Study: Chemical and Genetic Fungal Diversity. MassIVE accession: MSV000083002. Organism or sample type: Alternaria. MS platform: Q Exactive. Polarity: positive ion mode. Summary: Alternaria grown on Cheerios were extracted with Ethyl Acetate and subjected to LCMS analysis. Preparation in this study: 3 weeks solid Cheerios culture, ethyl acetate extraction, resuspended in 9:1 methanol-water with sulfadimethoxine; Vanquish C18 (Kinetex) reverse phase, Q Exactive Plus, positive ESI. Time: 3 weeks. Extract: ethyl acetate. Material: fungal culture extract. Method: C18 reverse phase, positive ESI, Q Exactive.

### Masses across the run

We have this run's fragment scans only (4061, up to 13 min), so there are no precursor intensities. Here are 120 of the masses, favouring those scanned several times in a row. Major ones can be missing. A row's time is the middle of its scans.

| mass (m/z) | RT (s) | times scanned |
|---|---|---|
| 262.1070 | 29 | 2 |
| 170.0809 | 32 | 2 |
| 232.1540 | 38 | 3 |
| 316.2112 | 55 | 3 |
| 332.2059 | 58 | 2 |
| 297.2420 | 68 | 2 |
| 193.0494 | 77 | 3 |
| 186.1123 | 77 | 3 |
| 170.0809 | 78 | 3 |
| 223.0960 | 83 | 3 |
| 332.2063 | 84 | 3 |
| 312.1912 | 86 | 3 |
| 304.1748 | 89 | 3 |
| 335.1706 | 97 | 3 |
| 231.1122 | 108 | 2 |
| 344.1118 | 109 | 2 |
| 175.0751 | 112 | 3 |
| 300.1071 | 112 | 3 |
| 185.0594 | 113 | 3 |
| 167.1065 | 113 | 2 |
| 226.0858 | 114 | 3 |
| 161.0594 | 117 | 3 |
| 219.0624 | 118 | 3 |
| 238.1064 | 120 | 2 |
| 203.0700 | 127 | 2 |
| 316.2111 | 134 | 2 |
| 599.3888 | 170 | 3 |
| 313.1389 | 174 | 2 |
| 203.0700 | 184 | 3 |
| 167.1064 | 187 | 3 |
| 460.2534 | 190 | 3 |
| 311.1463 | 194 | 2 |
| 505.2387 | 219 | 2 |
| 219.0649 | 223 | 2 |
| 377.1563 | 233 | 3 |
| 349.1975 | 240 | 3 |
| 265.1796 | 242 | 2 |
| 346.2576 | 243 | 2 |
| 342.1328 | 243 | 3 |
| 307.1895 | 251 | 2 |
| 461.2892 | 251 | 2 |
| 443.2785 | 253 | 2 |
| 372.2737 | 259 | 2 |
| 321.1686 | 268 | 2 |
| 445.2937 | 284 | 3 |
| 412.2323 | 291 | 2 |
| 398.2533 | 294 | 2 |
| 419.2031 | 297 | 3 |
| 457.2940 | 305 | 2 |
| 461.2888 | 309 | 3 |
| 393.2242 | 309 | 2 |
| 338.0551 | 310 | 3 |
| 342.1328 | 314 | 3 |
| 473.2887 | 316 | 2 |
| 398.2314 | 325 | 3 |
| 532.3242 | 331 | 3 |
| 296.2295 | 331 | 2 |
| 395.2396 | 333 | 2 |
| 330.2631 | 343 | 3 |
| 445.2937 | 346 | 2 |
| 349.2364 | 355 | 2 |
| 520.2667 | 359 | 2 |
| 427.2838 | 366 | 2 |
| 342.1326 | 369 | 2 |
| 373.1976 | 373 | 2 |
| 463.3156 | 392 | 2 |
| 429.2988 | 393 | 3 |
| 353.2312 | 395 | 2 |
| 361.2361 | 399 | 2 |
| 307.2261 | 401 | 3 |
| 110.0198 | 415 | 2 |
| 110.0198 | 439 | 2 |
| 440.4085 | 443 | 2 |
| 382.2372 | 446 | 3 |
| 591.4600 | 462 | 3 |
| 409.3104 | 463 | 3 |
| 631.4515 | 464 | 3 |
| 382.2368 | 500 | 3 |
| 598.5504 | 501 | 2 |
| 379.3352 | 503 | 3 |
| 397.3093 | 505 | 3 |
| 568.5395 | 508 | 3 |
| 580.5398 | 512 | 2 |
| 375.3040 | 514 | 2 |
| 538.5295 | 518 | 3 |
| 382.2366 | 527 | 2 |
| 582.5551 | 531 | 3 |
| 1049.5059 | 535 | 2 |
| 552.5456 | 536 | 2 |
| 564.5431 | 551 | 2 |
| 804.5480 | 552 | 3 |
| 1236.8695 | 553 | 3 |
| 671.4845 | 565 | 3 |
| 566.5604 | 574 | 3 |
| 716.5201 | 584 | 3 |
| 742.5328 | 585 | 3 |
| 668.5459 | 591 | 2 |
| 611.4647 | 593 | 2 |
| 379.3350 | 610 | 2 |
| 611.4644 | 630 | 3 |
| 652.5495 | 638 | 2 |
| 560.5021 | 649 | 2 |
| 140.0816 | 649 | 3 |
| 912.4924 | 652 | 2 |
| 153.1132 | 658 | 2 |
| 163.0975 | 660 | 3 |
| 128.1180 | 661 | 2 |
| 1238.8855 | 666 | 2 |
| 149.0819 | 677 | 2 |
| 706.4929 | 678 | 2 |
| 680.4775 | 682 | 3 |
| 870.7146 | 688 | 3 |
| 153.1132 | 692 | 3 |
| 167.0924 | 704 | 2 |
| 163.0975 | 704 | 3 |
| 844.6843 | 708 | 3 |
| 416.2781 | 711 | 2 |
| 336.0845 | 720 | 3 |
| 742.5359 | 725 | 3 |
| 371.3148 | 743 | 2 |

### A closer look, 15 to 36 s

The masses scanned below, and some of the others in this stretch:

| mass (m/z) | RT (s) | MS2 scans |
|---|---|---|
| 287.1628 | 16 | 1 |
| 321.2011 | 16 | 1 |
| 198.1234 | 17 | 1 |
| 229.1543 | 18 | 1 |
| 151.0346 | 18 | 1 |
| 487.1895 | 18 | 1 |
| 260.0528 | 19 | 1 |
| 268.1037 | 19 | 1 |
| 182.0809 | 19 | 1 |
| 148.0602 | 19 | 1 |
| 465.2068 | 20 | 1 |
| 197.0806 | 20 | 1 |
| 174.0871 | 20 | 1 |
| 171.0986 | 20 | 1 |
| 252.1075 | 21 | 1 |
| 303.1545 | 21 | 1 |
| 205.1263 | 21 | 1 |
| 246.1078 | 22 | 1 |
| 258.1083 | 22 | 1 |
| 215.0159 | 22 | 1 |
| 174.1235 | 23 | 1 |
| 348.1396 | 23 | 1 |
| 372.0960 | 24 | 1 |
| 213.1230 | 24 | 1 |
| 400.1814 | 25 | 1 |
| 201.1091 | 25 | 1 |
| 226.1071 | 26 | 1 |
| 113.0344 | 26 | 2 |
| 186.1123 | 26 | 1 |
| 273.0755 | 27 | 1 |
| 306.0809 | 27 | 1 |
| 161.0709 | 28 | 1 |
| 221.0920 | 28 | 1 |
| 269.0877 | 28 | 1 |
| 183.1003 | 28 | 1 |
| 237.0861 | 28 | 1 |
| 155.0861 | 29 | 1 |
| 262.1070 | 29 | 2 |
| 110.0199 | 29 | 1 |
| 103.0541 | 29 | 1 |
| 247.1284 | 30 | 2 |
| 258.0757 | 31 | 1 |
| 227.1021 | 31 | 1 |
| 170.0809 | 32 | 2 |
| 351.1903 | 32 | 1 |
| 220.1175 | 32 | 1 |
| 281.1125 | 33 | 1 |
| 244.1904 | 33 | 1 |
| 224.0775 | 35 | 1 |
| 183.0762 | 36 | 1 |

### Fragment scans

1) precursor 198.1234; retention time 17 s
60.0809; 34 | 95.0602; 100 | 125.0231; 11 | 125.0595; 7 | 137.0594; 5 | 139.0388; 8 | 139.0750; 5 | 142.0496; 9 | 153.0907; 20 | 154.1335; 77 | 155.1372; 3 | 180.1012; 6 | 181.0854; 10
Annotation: Ion formula C9H16N3O2+; adduct and structure open.
Chance of each structure for C9H15N3O2 [M+H]+: Hercynine, C[N+](C)(C)C(Cc1cnc[nH]1)C(=O)[O-] (0.25); not listed (0.75)
Assigned peaks: 154.1335: C8H16N3+ (CO2 lost); 139.0750: C8H11O2+ (CH5N3 lost); 137.0594: C8H9O2+ (CH7N3 lost); 125.0595: C7H9O2+ (C2H7N3 lost); 95.0602: C5H7N2+; 60.0809: C3H10N+

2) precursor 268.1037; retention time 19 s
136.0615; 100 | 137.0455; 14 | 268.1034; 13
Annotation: C10H13N5O4, seen as [M+H]+; assigned to Adenosine, Nc1ncnc2c1ncn2C1OC(CO)C(O)C1O. Likely class: Purine nucleosides.
Chance of each structure for C10H13N5O4 [M+H]+: Adenosine, Nc1ncnc2c1ncn2C1OC(CO)C(O)C1O (0.92); not listed (0.08)
Assigned peaks: 268.1034: precursor; 137.0455: C5H5N4O+; 136.0615: C5H6N5+ protonated adenine

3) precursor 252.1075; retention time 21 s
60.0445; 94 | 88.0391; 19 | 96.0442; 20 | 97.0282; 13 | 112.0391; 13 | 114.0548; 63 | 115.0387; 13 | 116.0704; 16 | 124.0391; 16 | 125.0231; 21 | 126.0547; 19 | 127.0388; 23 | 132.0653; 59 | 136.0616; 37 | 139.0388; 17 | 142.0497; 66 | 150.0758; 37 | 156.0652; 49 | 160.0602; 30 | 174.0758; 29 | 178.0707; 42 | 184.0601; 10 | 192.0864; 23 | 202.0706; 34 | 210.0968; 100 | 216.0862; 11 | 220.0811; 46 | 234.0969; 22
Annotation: Likely formula C9H17NO7 ([M+H]+, ion C9H18NO7+).
Assigned peaks: 234.0969: C9H16NO6+ (H2O lost); 220.0811: C8H14NO6+ (CH4O lost); 216.0862: C9H14NO5+ (2 H2O lost); 210.0968: C7H16NO6+ (C2H2O lost); 202.0706: C8H12NO5+; 192.0864: C7H14NO5+ (C2H4O2 lost); 184.0601: C8H10NO4+; 178.0707: C6H12NO5+ (C3H6O2 lost); 174.0758: C7H12NO4+ (C2H6O3 lost); 160.0602: C6H10NO4+ (C3H8O3 lost); 156.0652: C7H10NO3+; 150.0758: C5H12NO4+; 142.0497: C6H8NO3+; 139.0388: C7H7O3+; 132.0653: C5H10NO3+; 127.0388: C6H7O3+; 126.0547: C6H8NO2+; 125.0231: C6H5O3+; 124.0391: C6H6NO2+; 116.0704: C5H10NO2+; 115.0387: C5H7O3+; 114.0548: C5H8NO2+; 112.0391: C5H6NO2+; 97.0282: C5H5O2+; 96.0442: C5H6NO+; 88.0391: C3H6NO2+; 60.0445: C2H6NO+

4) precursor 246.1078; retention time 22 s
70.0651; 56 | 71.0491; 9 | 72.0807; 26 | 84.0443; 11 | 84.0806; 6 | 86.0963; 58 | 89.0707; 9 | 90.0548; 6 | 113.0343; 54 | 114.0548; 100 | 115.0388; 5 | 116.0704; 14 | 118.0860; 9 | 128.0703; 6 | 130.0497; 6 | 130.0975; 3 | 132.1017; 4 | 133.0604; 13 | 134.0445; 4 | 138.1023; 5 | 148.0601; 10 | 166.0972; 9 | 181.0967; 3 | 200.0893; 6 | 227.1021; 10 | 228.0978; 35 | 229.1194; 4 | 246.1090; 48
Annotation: Likely formula C9H15N3O5 ([M+H]+, ion C9H16N3O5+).
Assigned peaks: 246.1090: precursor; 228.0978: C9H14N3O4+ (H2O lost); 166.0972: C8H12N3O+ (CH4O4 lost); 148.0601: C5H10NO4+ (C4H6N2O lost); 138.1023: C7H12N3+; 134.0445: C4H8NO4+; 133.0604: C4H9N2O3+; 130.0497: C5H8NO3+; 128.0703: C6H10NO2+; 118.0860: C5H12NO2+; 116.0704: C5H10NO2+; 114.0548: C5H8NO2+; 113.0343: C4H5N2O2+; 90.0548: C3H8NO2+; 89.0707: C3H9N2O+; 86.0963: C5H12N+; 84.0806: C5H10N+; 84.0443: C4H6NO+; 72.0807: C4H10N+; 71.0491: C4H7O+; 70.0651: C4H8N+

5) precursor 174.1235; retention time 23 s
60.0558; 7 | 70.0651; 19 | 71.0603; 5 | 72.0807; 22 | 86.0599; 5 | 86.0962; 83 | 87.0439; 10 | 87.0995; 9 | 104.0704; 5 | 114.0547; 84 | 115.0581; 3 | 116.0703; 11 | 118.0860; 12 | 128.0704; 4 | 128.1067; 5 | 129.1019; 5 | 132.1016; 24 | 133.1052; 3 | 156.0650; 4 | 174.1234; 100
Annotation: Likely formula C7H15N3O2 ([M+H]+, ion C7H16N3O2+).
Chance of each structure for C7H15N3O2 [M+H]+: N-amidino-leucine, CC(C)CC(NC(=N)N)C(=O)O (0.15); N-amidino-isoleucine, CCC(C)C(NC(=N)N)C(=O)O (0.06); CN=C(NC)NCCCC(=O)O (in silico) (0.05); CC(C)C(C(=O)O)N(C)C(=N)N (in silico) (0.04); not listed (0.70)
Assigned peaks: 174.1234: precursor; 132.1016: C6H14NO2+ (CH2N2 lost); 129.1019: C6H13N2O+ (CH3NO lost); 128.0704: C6H10NO2+ (CH6N2 lost); 118.0860: C5H12NO2+ (C2H4N2 lost); 116.0703: C5H10NO2+ (C2H6N2 lost); 114.0547: C5H8NO2+ (C2H8N2 lost); 104.0704: C4H10NO2+ (C3H6N2 lost); 87.0439: C4H7O2+ (C3H9N3 lost); 86.0962: C5H12N+ (C2H4N2O2 lost); 86.0599: C4H8NO+ (C3H8N2O lost); 72.0807: C4H10N+; 71.0603: C3H7N2+; 70.0651: C4H8N+

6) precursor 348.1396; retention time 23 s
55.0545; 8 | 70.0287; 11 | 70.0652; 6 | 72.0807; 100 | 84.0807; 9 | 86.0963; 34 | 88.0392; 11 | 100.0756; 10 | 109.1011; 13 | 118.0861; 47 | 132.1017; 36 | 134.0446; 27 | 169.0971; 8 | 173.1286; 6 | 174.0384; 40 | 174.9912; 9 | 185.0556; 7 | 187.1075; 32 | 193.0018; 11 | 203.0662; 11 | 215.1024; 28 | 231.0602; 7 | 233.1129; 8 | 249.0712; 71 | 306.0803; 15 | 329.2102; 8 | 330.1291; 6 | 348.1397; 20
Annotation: Likely formula C13H21N3O8 ([M+H]+, ion C13H22N3O8+).
Chance of each structure for C13H21N3O8 [M+H]+: Val-Asp-Asp, CC(C)C(N)C(=O)NC(CC(=O)O)C(=O)NC(CC(=O)O)C(=O)O (0.21); Asp-Asp-Val, CC(C)C(NC(=O)C(CC(=O)O)NC(=O)C(N)CC(=O)O)C(=O)O (0.13); not listed (0.66)
Assigned peaks: 348.1397: precursor; 330.1291: C13H20N3O7+ (H2O lost); 249.0712: C8H13N2O7+ (C5H9NO lost); 233.1129: C9H17N2O5+; 231.0602: C8H11N2O6+; 215.1024: C9H15N2O4+; 203.0662: C7H11N2O5+; 187.1075: C8H15N2O3+; 185.0556: C7H9N2O4+; 174.0384: C6H8NO5+; 173.1286: C8H17N2O2+; 169.0971: C8H13N2O2+; 134.0446: C4H8NO4+; 132.1017: C6H14NO2+; 118.0861: C5H12NO2+; 109.1011: C8H13+; 100.0756: C5H10NO+; 88.0392: C3H6NO2+; 86.0963: C5H12N+; 84.0807: C5H10N+; 72.0807: C4H10N+; 70.0652: C4H8N+; 70.0287: C3H4NO+; 55.0545: C4H7+

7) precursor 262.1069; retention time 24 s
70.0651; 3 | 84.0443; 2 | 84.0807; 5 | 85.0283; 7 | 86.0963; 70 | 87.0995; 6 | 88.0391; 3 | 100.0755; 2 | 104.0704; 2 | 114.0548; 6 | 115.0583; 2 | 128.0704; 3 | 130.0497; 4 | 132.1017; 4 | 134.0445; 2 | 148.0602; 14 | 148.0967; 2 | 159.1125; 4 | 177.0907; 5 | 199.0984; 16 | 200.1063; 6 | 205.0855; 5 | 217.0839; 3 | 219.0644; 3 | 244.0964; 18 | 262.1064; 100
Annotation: Tentative composition C14H16NO4+.

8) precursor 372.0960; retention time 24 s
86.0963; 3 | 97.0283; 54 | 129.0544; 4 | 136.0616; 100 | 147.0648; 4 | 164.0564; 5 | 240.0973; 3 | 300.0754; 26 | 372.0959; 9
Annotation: Likely formula C13H17N5O6S ([M+H]+, ion C13H18N5O6S+). Likely class: 5'-deoxyribonucleosides.
Chance of each structure for C13H17N5O6S [M+H]+: Nc1ncnc2c1ncn2C1OC(CS(=O)CCC(=O)O)C(O)C1O (in silico) (0.12); not listed (0.88)
Assigned peaks: 372.0959: precursor; 300.0754: C10H14N5O4S+ (C3H4O2 lost); 164.0564: C6H6N5O+; 147.0648: C6H11O4+; 136.0616: C5H6N5+; 97.0283: C5H5O2+

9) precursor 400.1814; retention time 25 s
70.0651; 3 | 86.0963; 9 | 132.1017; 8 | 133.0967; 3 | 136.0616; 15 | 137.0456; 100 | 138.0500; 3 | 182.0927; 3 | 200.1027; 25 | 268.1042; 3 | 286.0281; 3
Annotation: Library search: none. Candidate ion formulas, none certain: C16H26N5O7+ 0.08. Small ions: 137.0456 C5H5N4O+, 136.0616 C5H6N5+, 132.1017 C6H14NO2+, 86.0963 C5H12N+.

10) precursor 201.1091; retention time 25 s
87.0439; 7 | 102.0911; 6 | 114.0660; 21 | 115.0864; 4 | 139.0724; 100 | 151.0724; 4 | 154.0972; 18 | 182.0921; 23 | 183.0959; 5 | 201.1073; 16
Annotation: Likely formula C6H12N6O2 ([M+H]+, ion C6H13N6O2+).
Chance of each structure for C6H12N6O2 [M+H]+: COCNc1nc(N)nc(NCO)n1 (0.24); not listed (0.76)
Assigned peaks: 201.1073: precursor; 114.0660: C4H8N3O+ (C2H5N3O lost)

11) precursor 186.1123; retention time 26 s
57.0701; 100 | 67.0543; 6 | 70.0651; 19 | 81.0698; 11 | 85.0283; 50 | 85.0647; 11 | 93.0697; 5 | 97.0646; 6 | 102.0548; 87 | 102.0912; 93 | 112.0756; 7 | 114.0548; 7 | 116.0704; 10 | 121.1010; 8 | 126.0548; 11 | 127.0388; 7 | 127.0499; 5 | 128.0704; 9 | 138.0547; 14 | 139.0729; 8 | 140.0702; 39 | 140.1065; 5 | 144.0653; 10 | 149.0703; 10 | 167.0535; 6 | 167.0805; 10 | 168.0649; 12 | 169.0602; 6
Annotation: Ion formula C9H16NO3+; adduct and structure open.
Assigned peaks: 144.0653: C6H10NO3+ (C3H6 lost); 140.1065: C8H14NO+ (CH2O2 lost); 140.0702: C7H10NO2+ (C2H6O lost); 138.0547: C7H8NO2+; 128.0704: C6H10NO2+ (C3H6O lost); 127.0388: C6H7O3+ (C3H9N lost); 126.0548: C6H8NO2+ (C3H8O lost); 116.0704: C5H10NO2+ (C4H6O lost); 114.0548: C5H8NO2+ (C4H8O lost); 112.0756: C6H10NO+ (C3H6O2 lost); 102.0912: C5H12NO+ (C4H4O2 lost); 102.0548: C4H8NO2+ (C5H8O lost); 97.0646: C6H9O+ (C3H7NO2 lost); 93.0697: C7H9+ (C2H7NO3 lost); 85.0647: C5H9O+; 85.0283: C4H5O2+; 81.0698: C6H9+; 70.0651: C4H8N+; 67.0543: C5H7+; 57.0701: C4H9+

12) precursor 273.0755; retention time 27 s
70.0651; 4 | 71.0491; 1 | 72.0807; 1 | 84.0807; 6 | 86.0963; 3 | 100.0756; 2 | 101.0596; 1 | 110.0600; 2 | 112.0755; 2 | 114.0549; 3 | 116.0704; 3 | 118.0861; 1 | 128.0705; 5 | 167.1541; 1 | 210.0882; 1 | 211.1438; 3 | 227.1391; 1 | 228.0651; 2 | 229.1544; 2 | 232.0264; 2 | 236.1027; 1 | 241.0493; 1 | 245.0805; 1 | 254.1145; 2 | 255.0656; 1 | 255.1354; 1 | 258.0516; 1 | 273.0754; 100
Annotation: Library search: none. Formula: undetermined. Losses from the precursor: H2O to 255.0656, CO to 245.0805, CH4O to 241.0493. Small ions: 128.0705 C6H10NO2+, 118.0861 C5H12NO2+, 116.0704 C5H10NO2+, 114.0549 C5H8NO2+, 112.0755 C6H10NO+, 110.0600 C6H8NO+, 101.0596 C5H9O2+, 100.0756 C5H10NO+, 86.0963 C5H12N+, 84.0807 C5H10N+, 72.0807 C4H10N+, 71.0491 C4H7O+, 70.0651 C4H8N+.

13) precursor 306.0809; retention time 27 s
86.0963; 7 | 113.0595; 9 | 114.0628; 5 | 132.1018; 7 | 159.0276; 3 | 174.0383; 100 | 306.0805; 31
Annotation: Likely Guanosine, Nc1nc2c(ncn2C2OC(CO)C(O)C2O)c(=O)[nH]1 or a close isomer (C10H13N5O5, [M+Na]+). Likely class: Purine nucleosides.
Chance of each structure for C10H13N5O5 [M+Na]+: Guanosine, Nc1nc2c(ncn2C2OC(CO)C(O)C2O)c(=O)[nH]1 (0.37); not listed (0.63)
Assigned peaks: 306.0805: precursor; 174.0383: C5H5N5NaO+; 113.0595: C6H9O2+

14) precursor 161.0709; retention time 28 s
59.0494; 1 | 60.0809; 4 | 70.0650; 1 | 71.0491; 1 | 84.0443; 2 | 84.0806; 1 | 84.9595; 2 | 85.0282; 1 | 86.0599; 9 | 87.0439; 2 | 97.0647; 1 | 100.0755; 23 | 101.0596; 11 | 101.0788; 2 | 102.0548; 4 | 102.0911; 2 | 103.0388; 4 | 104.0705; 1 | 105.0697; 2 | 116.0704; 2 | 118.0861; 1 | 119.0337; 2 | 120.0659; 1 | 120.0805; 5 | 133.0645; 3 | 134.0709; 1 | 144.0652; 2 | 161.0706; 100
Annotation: Tentative composition C9H9N2O+. This scan alone may not settle the call.

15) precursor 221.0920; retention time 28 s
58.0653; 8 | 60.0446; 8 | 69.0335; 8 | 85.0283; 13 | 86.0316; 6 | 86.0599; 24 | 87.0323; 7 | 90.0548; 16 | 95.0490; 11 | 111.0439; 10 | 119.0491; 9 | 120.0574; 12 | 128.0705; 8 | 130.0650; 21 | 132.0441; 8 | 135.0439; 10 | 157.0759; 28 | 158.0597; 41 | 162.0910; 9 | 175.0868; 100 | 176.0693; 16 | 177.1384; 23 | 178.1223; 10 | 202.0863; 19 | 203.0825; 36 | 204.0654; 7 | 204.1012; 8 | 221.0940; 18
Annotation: Likely formula C11H12N2O3 ([M+H]+, ion C11H13N2O3+).
Assigned peaks: 221.0940: precursor; 204.0654: C11H10NO3+ (NH3 lost); 176.0693: C10H10NO2+ (CH3NO lost); 175.0868: C10H11N2O+ (CH2O2 lost); 162.0910: C10H12NO+ (CHNO2 lost); 158.0597: C10H8NO+ (CH5NO2 lost); 157.0759: C10H9N2+ (CH2O2 + H2O lost); 135.0439: C8H7O2+ (C3H6N2O lost); 132.0441: C8H6NO+ (C3H7NO2 lost); 130.0650: C9H8N+ (C2H5NO3 lost); 128.0705: C6H10NO2+ (C5H3NO lost); 120.0574: C8H8O+•; 119.0491: C8H7O+; 111.0439: C6H7O2+; 95.0490: C6H7O+; 90.0548: C3H8NO2+; 86.0599: C4H8NO+; 85.0283: C4H5O2+; 69.0335: C4H5O+; 60.0446: C2H6NO+; 58.0653: C3H8N+

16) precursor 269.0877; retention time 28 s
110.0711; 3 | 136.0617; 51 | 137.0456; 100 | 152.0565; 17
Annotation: Likely Inosine, O=c1nc[nH]c2c1ncn2C1OC(CO)C(O)C1O (C10H12N4O5, [M+H]+).
Chance of each structure for C10H12N4O5 [M+H]+: Inosine, O=c1nc[nH]c2c1ncn2C1OC(CO)C(O)C1O (0.90); not listed (0.10)
Assigned peaks: 137.0456: C5H5N4O+ (piece *n1cnc2c(=O)nc[nH]c21)

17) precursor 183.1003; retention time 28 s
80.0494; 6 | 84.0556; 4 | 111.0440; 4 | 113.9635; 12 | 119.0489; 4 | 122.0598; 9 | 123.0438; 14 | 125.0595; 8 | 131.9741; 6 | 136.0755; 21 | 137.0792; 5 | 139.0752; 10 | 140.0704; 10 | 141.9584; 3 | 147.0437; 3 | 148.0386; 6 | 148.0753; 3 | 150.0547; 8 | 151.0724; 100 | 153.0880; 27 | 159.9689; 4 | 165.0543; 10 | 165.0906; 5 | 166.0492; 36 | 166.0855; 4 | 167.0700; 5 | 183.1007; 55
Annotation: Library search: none. Formula: undetermined. Small ions: 167.0700 C9H11O3+, 140.0704 C7H10NO2+, 139.0752 C8H11O2+, 136.0755 C8H10NO+, 125.0595 C7H9O2+, 123.0438 C7H7O2+, 122.0598 C7H8NO+.

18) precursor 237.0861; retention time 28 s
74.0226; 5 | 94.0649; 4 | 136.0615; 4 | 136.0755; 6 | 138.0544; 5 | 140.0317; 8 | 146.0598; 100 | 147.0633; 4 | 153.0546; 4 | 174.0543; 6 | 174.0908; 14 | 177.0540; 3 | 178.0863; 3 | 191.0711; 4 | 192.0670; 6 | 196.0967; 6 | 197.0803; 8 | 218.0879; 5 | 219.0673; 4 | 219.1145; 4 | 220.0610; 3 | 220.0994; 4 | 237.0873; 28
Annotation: Ion formula C11H13N2O4+; adduct and structure open.
Chance of each structure: Formylkynurenine, NC(CC(=O)c1ccccc1NC=O)C(=O)O as [M+H]+ (0.28); 3-(5-hydroxy-1H-indol-3-yl)-2-oxopropanoic acid, O=C(O)C(=O)Cc1c[nH]c2ccc(O)cc12 as [M+NH4]+ (0.24); not listed (0.48)
Assigned peaks: 237.0873: precursor; 197.0803: C10H13O4+ (CN2 lost); 174.0543: C10H8NO2+ (CH5NO2 lost); 146.0598: C9H8NO+ (C2H5NO3 lost); 138.0544: C7H8NO2+ (C4H5NO2 lost); 136.0755: C8H10NO+; 74.0226: C2H4NO2+

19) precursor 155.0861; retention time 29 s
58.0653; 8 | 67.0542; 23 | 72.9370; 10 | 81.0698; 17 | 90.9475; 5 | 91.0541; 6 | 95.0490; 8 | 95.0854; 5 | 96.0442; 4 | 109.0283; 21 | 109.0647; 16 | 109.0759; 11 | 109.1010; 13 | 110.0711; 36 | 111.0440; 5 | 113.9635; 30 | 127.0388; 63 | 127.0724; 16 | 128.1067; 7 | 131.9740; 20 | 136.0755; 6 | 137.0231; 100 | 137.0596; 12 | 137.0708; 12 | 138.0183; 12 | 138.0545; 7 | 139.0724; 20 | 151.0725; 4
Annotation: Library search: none. Formula: undetermined.

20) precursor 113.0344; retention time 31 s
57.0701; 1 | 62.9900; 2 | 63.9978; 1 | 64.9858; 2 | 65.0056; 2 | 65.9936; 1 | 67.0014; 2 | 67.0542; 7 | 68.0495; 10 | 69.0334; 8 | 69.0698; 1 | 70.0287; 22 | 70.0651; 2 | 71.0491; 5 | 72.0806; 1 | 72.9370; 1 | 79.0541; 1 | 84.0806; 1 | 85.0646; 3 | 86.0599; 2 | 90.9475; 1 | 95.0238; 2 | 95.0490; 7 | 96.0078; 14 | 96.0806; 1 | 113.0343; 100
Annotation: Likely Uracil, O=c1cc[nH]c(=O)[nH]1 (C4H4N2O2, [M+H]+).

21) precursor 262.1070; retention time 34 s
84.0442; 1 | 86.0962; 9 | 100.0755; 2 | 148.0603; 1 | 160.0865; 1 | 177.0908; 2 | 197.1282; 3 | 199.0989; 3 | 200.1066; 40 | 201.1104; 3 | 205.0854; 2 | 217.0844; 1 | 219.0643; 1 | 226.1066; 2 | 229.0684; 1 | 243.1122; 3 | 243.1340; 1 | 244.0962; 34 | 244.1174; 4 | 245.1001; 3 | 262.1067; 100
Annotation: Likely formula C14H15NO4 ([M+H]+, ion C14H16NO4+).
Assigned peaks: 262.1067: precursor; 244.0962: C14H14NO3+ (H2O lost); 205.0854: C12H13O3+ (C2H3NO lost); 200.1066: C13H14NO+ (CH2O3 lost); 177.0908: C11H13O2+ (C3H3NO2 lost); 100.0755: C5H10NO+

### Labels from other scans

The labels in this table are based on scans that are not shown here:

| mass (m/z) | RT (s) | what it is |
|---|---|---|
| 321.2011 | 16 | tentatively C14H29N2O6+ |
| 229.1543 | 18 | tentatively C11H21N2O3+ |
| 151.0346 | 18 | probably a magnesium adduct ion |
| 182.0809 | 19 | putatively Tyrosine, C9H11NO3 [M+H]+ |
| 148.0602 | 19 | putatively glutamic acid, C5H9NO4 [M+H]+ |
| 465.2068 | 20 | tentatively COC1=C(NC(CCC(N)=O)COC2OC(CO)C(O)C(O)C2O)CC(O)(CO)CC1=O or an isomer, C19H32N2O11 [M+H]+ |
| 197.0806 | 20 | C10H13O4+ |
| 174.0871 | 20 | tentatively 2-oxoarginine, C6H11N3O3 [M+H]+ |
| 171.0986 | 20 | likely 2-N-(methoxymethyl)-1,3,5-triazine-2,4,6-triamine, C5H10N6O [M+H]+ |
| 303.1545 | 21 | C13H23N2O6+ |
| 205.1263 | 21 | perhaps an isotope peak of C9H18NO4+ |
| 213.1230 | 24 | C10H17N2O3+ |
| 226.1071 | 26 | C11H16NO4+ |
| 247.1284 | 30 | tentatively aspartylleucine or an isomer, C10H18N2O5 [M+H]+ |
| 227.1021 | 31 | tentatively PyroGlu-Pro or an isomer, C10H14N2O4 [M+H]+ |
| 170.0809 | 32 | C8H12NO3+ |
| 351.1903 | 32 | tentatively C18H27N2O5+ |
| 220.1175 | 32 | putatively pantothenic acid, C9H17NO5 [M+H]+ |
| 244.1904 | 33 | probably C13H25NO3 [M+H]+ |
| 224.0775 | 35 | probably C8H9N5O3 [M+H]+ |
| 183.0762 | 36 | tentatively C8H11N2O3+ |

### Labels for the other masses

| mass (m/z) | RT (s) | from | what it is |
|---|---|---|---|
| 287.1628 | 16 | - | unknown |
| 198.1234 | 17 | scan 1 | C9H16N3O2+ |
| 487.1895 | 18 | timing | probably [M+Na]+ of the molecule that gives 465.2068 (C19H32N2O11) |
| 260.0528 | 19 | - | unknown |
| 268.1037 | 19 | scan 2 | Adenosine, C10H13N5O4 [M+H]+ |
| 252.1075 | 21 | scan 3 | probably C9H17NO7 [M+H]+ |
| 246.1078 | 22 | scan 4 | probably C9H15N3O5 [M+H]+ |
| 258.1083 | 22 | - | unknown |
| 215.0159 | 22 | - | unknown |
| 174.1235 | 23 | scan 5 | probably C7H15N3O2 [M+H]+ |
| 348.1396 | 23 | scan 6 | probably C13H21N3O8 [M+H]+ |
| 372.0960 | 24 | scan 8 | probably C13H17N5O6S [M+H]+ |
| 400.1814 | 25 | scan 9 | unknown |
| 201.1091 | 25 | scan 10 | probably C6H12N6O2 [M+H]+ |
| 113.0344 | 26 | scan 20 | likely Uracil, C4H4N2O2 [M+H]+ |
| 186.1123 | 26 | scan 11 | C9H16NO3+ |
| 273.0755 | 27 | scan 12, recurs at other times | unknown (perhaps background, or a peak's tail) |
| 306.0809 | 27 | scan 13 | likely Guanosine or an isomer, C10H13N5O5 [M+Na]+ |
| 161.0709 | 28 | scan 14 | tentatively C9H9N2O+ |
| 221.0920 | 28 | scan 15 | probably C11H12N2O3 [M+H]+ |
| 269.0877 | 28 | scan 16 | likely Inosine, C10H12N4O5 [M+H]+ |
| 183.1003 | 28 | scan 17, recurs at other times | unknown (perhaps background, or a peak's tail) |
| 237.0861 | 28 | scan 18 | C11H13N2O4+ |
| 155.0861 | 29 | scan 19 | unknown |
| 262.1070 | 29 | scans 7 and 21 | probably C14H15NO4 [M+H]+ |
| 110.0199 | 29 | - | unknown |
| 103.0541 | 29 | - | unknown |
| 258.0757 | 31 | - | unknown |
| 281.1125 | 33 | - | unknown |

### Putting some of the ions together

- At 20 s, 2 masses probably come from one molecule, tentatively COC1=C(NC(CCC(N)=O)COC2OC(CO)C(O)C(O)C2O)CC(O)(CO)CC1=O or an isomer (C19H32N2O11): 465.2068 [M+H]+ and 487.1895 [M+Na]+.